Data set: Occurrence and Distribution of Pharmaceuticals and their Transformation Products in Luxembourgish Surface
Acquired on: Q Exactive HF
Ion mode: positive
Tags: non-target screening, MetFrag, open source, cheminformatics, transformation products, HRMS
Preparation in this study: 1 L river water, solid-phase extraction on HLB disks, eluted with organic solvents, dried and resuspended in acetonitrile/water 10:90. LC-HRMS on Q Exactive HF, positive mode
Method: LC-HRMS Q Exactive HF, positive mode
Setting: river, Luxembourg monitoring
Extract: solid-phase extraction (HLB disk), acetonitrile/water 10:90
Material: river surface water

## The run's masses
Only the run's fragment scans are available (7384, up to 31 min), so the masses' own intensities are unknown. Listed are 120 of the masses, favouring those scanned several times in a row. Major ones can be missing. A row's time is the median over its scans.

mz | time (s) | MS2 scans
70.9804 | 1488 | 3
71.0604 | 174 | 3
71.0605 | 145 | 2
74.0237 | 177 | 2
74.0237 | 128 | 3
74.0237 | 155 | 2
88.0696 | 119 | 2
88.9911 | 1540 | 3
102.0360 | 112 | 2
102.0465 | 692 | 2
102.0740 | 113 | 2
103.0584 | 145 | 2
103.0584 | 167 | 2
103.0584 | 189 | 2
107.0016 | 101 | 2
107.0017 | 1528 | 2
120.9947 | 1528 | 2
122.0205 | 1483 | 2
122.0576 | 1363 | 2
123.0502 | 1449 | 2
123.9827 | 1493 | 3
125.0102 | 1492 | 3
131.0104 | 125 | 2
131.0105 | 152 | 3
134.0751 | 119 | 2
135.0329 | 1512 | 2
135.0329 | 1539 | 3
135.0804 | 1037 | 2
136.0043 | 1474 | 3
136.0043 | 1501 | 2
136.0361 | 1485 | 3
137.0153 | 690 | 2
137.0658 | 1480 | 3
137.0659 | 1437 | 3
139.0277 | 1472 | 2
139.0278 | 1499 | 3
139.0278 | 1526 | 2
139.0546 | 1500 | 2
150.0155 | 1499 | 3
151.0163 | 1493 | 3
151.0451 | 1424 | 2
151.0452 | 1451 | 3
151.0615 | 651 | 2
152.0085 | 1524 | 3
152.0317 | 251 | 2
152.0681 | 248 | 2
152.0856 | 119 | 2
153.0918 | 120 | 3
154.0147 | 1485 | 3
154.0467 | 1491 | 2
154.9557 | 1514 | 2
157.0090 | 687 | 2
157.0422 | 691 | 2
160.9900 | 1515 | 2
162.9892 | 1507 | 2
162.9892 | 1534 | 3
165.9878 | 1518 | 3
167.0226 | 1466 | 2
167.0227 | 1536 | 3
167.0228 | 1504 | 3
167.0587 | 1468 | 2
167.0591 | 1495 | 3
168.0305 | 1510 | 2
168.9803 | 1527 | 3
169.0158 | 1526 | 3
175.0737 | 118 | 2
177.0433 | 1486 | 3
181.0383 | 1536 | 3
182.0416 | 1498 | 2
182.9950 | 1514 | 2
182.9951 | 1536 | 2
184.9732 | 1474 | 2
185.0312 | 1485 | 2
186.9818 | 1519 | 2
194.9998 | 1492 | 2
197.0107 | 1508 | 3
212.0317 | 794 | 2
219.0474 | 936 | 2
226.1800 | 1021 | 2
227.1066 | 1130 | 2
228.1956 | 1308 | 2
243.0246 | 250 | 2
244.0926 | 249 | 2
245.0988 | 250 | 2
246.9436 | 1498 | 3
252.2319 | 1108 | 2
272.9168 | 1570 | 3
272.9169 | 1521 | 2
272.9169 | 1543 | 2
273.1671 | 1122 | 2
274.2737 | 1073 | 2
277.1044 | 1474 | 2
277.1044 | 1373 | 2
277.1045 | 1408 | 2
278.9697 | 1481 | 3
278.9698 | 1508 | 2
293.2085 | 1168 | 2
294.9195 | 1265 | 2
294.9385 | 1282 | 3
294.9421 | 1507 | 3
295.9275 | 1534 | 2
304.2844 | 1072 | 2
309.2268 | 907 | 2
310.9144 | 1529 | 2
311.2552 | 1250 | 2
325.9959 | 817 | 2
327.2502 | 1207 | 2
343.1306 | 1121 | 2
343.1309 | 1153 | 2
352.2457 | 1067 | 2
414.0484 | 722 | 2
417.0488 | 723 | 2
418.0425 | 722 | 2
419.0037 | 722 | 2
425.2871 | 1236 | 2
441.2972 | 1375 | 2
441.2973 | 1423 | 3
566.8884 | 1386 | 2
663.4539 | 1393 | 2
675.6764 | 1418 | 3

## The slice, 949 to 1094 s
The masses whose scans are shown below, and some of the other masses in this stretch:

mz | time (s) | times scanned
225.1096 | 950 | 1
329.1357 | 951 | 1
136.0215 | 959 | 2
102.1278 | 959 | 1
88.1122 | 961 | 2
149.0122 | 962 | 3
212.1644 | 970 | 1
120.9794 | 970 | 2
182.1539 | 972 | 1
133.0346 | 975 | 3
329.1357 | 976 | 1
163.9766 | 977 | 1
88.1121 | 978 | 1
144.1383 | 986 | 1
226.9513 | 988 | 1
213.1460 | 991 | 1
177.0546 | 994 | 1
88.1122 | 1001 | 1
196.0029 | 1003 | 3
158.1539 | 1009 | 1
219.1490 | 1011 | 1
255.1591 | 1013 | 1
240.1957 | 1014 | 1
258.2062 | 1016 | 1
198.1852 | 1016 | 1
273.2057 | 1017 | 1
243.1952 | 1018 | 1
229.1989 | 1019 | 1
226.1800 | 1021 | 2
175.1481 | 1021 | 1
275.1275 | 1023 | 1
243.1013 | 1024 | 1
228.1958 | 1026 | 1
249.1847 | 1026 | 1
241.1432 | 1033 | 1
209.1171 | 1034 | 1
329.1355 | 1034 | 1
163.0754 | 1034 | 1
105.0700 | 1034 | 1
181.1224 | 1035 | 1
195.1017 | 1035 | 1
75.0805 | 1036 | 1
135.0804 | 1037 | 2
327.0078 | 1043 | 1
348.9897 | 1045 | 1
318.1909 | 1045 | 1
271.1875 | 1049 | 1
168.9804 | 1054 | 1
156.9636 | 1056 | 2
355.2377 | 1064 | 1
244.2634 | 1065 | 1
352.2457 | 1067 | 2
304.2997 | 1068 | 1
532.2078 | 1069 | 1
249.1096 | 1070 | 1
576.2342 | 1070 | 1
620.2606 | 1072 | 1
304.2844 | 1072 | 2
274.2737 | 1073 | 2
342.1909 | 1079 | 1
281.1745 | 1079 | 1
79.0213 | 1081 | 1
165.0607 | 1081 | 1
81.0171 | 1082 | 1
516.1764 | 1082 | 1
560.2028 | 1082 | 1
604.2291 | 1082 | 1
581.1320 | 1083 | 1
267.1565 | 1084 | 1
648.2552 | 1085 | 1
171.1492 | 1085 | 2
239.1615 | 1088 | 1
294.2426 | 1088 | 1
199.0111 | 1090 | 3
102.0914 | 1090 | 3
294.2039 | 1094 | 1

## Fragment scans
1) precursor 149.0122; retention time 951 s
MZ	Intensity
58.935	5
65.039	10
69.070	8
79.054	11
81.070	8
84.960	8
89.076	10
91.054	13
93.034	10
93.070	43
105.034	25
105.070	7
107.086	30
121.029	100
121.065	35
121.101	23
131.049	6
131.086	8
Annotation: No annotation.

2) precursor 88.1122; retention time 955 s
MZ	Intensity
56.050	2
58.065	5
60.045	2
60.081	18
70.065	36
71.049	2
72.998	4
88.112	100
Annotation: Ion C5H14N+, likely [M+H]+ of C5H13N; structure open.

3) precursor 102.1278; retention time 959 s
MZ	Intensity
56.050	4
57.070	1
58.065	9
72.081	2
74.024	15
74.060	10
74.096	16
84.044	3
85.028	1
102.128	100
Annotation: Ion C6H16N+, likely [M+H]+ of C6H15N; structure open.

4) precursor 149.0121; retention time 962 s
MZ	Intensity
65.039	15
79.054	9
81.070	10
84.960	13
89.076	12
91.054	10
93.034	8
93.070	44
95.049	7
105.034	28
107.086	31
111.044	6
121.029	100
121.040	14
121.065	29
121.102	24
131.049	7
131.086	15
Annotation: Unknown.

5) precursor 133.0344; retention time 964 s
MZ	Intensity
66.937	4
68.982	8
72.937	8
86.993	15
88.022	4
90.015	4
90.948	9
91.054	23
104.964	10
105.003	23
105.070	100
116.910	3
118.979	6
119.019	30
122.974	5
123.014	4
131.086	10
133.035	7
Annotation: Likely magnesium adduct ion: MgC3H9O4+. A better scan would help confirm this. (p = 0.81)

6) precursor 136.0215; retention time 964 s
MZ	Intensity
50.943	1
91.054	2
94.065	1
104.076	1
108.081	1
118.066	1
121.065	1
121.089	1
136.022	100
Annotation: Best ion formula, uncertain: C7H6NS+.

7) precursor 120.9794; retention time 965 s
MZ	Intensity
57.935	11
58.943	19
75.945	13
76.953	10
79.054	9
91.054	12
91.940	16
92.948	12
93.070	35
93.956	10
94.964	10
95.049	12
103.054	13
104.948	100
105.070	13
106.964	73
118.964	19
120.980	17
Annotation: Likely inorganic or metal-containing ion. (p = 0.80)

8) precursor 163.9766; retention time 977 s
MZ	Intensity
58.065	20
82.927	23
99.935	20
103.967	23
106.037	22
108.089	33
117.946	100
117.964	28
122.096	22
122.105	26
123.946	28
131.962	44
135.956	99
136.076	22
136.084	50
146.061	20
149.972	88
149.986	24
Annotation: Unassigned.

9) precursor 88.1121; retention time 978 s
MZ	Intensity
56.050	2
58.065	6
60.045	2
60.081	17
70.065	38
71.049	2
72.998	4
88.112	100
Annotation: Ion C5H14N+, likely [M+H]+ of C5H13N; structure open.

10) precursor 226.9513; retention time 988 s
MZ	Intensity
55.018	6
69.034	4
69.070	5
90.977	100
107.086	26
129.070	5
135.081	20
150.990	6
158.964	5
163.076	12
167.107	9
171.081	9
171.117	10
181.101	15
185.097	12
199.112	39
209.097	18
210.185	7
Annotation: Likely salt cluster ion. (p = 0.97)

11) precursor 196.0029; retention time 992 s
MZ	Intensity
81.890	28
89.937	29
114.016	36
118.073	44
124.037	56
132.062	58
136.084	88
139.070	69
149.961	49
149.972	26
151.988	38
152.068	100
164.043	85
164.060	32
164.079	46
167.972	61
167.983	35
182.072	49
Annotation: Losses from the precursor: C2H4 to 167.972, C2H6O to 149.961.

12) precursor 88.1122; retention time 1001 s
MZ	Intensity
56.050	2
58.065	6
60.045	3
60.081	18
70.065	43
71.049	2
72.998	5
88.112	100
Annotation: Ion C5H14N+, likely [M+H]+ of C5H13N; structure open.

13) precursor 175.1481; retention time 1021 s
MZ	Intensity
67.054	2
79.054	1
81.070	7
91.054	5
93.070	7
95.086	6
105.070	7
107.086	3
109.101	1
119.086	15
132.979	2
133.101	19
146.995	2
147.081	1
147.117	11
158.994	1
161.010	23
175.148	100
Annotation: Ion formula C13H19+; adduct and structure open. (p = 0.99).
Fragment ions: m/z 175.148 C13H19+ precursor; m/z 147.117 C11H15+; m/z 133.101 C10H13+; m/z 119.086 C9H11+; m/z 109.101 C8H13+; m/z 107.086 C8H11+; m/z 105.070 C8H9+; m/z 95.086 C7H11+; m/z 93.070 C7H9+; m/z 91.054 C7H7+; m/z 81.070 C6H9+; m/z 79.054 C6H7+; m/z 67.054 C5H7+

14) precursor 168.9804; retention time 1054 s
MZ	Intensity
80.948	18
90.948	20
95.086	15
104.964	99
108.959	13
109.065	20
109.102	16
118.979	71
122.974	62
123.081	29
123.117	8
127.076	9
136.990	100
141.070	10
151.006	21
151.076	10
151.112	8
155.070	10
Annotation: Likely inorganic or metal-containing ion. (p = 0.80)

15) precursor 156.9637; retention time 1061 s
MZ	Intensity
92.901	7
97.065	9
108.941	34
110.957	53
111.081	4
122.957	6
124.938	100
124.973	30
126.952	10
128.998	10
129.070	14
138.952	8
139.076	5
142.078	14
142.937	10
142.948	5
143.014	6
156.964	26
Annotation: Likely inorganic or metal-containing ion. (p = 0.80)

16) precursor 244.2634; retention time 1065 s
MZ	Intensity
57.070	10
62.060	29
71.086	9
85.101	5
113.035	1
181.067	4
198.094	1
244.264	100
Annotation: Ion C15H34NO+, likely [M+H]+ of C15H33NO; structure open. (p = 0.98).
Fragment ions: m/z 244.264 C15H34NO+ precursor; m/z 85.101 C6H13+; m/z 71.086 C5H11+; m/z 62.060 C2H8NO+; m/z 57.070 C4H9+
Candidates for C15H33NO [M+H]+, with the chance of each: 2-(tridecan-2-ylamino)ethanol, CCCCCCCCCCCC(C)NCCO: 16%; other: 84%

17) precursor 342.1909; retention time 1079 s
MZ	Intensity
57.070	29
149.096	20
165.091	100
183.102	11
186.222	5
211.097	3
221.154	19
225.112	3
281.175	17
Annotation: Ion C17H28NO6+, likely [M+NH4]+ of C17H24O6; structure open. (p = 0.86).
Fragment ions: m/z 281.175 C16H25O4+; m/z 221.154 C14H21O2+; m/z 183.102 C10H15O3+; m/z 165.091 C10H13O2+; m/z 149.096 C10H13O+; m/z 57.070 C4H9+

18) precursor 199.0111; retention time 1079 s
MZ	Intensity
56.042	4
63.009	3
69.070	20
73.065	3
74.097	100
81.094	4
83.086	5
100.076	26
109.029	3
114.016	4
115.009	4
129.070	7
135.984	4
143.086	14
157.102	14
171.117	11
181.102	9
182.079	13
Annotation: Likely nickel adduct ion: NiC4H13O5+. A better scan would help confirm this. (p = 0.72)

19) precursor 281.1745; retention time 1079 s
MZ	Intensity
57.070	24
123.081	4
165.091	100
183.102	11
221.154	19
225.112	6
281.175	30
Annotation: Ion C16H25O4+, likely [M+H]+ of C16H24O4; structure open. (p = 0.74).
Fragment ions: m/z 281.175 C16H25O4+ precursor; m/z 225.112 C12H17O4+; m/z 221.154 C14H21O2+; m/z 183.102 C10H15O3+; m/z 165.091 C10H13O2+; m/z 57.070 C4H9+

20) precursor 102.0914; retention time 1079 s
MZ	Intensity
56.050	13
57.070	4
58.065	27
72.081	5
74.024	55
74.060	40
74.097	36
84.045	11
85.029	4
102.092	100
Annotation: Ion formula C5H12NO+; adduct and structure open. (p = 1.00).
Fragment ions: m/z 102.092 C5H12NO+ precursor; m/z 74.097 C4H12N+; m/z 74.060 C3H8NO+; m/z 72.081 C4H10N+; m/z 58.065 C3H8N+; m/z 57.070 C4H9+; m/z 56.050 C3H6N+

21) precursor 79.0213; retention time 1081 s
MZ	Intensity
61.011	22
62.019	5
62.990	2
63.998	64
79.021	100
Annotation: [M+H]+ of C2H6OS: Dimethyl sulfoxide, C[S+](C)[O-]. (p = 0.90).
Fragment ions: m/z 79.021 C2H7OS+ precursor; m/z 61.011 C2H5S+
Candidates for C2H6OS [M+H]+, with the chance of each: Dimethyl sulfoxide, C[S+](C)[O-]: 90%; other: 10%

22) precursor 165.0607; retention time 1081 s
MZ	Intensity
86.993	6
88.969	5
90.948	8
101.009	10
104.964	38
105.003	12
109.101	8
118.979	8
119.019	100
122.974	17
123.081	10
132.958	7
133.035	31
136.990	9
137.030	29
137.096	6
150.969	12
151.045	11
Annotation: Likely magnesium adduct ion: MgC4H13O5+. (p = 0.79)

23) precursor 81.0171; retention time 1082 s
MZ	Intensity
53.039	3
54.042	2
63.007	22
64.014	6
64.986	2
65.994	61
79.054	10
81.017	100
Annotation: Losses from the precursor: H2O to 63.007.

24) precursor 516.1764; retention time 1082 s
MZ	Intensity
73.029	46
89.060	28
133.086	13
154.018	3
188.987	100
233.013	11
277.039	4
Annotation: Low-mass fragments fit 89.060 C4H9O2+, 73.029 C3H5O2+. Possible markers: 89.060 (polyethylene glycol unit). Ranked ion formulas (unconfirmed): C19H36NO11P2+, score 0.12; C24H32NNaO8P+, score 0.09.

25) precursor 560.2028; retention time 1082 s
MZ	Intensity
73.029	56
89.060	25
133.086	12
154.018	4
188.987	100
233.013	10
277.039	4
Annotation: Low-mass fragments fit 89.060 C4H9O2+, 73.029 C3H5O2+. Possible markers: 89.060 (polyethylene glycol unit).

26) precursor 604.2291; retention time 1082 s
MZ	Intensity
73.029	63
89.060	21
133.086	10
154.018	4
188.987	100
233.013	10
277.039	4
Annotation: Low-mass fragments fit 89.060 C4H9O2+, 73.029 C3H5O2+. Possible markers: 89.060 (polyethylene glycol unit).

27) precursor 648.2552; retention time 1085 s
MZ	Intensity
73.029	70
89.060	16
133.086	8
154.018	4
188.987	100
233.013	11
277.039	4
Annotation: Low-mass fragments fit 89.060 C4H9O2+, 73.029 C3H5O2+. Possible markers: 89.060 (polyethylene glycol unit). Ranked ion formulas (unconfirmed): C25H48NO14P2+, score 0.18.

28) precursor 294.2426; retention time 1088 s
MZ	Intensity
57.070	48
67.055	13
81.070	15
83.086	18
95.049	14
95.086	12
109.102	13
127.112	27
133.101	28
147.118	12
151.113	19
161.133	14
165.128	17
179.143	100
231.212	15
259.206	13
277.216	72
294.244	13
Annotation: Ion formula C18H32NO2+; adduct and structure open. (p = 1.00).
Fragment ions: m/z 294.244 C18H32NO2+ precursor; m/z 277.216 C18H29O2+; m/z 259.206 C18H27O+; m/z 231.212 C17H27+; m/z 179.143 C12H19O+; m/z 165.128 C11H17O+; m/z 161.133 C12H17+; m/z 151.113 C10H15O+; m/z 147.118 C11H15+; m/z 133.101 C10H13+; m/z 127.112 C8H15O+; m/z 109.102 C8H13+; m/z 95.086 C7H11+; m/z 95.049 C6H7O+; m/z 83.086 C6H11+; m/z 81.070 C6H9+; m/z 67.055 C5H7+; m/z 57.070 C4H9+

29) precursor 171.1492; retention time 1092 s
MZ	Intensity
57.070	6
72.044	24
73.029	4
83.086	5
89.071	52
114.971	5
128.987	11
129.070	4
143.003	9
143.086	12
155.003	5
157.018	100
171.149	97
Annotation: Best ion formula, uncertain: C9H19N2O+.

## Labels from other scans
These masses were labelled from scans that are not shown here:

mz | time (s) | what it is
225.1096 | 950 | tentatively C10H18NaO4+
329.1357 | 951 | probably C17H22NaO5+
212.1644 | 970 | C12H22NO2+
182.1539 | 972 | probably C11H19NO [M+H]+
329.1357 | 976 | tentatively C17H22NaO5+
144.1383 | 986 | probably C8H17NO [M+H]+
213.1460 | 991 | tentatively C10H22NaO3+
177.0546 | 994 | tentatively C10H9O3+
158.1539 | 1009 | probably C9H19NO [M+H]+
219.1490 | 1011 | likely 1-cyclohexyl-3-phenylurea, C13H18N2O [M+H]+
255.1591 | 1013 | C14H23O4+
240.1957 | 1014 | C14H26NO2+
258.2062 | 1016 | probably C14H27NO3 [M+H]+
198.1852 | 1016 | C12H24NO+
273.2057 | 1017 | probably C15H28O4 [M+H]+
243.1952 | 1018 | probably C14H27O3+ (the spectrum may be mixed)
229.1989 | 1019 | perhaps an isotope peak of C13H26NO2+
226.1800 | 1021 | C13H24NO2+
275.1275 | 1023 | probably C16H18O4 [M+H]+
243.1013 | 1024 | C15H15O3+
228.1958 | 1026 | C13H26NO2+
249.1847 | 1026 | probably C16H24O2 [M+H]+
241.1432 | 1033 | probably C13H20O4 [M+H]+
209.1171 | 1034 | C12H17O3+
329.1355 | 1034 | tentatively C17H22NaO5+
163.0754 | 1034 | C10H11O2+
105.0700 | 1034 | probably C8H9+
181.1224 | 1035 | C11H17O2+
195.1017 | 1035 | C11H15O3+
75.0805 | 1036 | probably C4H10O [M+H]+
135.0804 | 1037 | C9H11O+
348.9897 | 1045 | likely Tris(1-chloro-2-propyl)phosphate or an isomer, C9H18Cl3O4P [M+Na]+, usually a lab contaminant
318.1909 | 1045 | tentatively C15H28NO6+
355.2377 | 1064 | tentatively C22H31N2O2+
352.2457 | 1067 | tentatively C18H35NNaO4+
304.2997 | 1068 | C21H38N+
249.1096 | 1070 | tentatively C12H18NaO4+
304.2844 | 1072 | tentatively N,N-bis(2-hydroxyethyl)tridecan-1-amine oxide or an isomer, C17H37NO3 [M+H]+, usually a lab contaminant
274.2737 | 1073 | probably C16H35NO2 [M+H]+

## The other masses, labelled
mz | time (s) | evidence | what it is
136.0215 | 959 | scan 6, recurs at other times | tentatively C7H6NS+ (perhaps background, or a peak's tail)
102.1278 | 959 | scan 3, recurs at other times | probably C6H15N [M+H]+ (perhaps background, or a peak's tail)
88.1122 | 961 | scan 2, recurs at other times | probably C5H13N [M+H]+ (perhaps background, or a peak's tail)
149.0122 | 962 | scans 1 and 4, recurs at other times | not assigned (perhaps background, or a peak's tail)
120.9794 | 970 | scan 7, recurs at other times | probably an inorganic or metal-containing ion (perhaps background, or a peak's tail)
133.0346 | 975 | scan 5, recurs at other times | probably a magnesium adduct ion (perhaps background, or a peak's tail)
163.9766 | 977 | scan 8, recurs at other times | not assigned (perhaps background, or a peak's tail)
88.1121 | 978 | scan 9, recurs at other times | probably C5H13N [M+H]+ (perhaps background, or a peak's tail)
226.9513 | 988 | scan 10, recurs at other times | probably a salt cluster ion (perhaps background, or a peak's tail)
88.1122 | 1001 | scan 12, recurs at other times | probably C5H13N [M+H]+ (perhaps background, or a peak's tail)
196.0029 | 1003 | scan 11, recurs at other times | not assigned (perhaps background, or a peak's tail)
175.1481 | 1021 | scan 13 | C13H19+
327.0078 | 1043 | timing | probably [M+H]+ of the molecule that gives 348.9897 (likely Tris(1-chloro-2-propyl)phosphate or an isomer), usually a lab contaminant
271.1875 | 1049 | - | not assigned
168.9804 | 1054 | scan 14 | probably an inorganic or metal-containing ion
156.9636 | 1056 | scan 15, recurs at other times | probably an inorganic or metal-containing ion (perhaps background, or a peak's tail)
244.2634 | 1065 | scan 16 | probably C15H33NO [M+H]+
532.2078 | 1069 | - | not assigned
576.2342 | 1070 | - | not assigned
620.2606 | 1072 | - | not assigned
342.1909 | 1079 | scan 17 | probably C17H24O6 [M+NH4]+
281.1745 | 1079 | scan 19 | probably C16H24O4 [M+H]+
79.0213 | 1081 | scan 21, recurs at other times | Dimethyl sulfoxide, C2H6OS [M+H]+, usually a lab contaminant (perhaps background, or a peak's tail)
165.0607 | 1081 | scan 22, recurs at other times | probably a magnesium adduct ion (perhaps background, or a peak's tail)
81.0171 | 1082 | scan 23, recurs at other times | not assigned (perhaps background, or a peak's tail)
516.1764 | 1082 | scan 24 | not assigned
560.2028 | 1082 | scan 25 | not assigned
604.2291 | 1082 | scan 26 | not assigned
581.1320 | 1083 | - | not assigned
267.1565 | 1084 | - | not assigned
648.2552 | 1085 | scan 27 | not assigned
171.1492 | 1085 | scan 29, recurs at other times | tentatively C9H19N2O+ (perhaps background, or a peak's tail)
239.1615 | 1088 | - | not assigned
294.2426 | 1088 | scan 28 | C18H32NO2+
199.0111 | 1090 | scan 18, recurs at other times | probably a nickel adduct ion (perhaps background, or a peak's tail)
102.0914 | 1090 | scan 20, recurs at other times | C5H12NO+ (perhaps background, or a peak's tail)
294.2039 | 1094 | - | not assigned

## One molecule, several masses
- At 1045 s, 2 masses probably come from one molecule, likely Tris(1-chloro-2-propyl)phosphate or an isomer (C9H18Cl3O4P), usually a lab contaminant: 348.9897 [M+Na]+ and 327.0078 [M+H]+.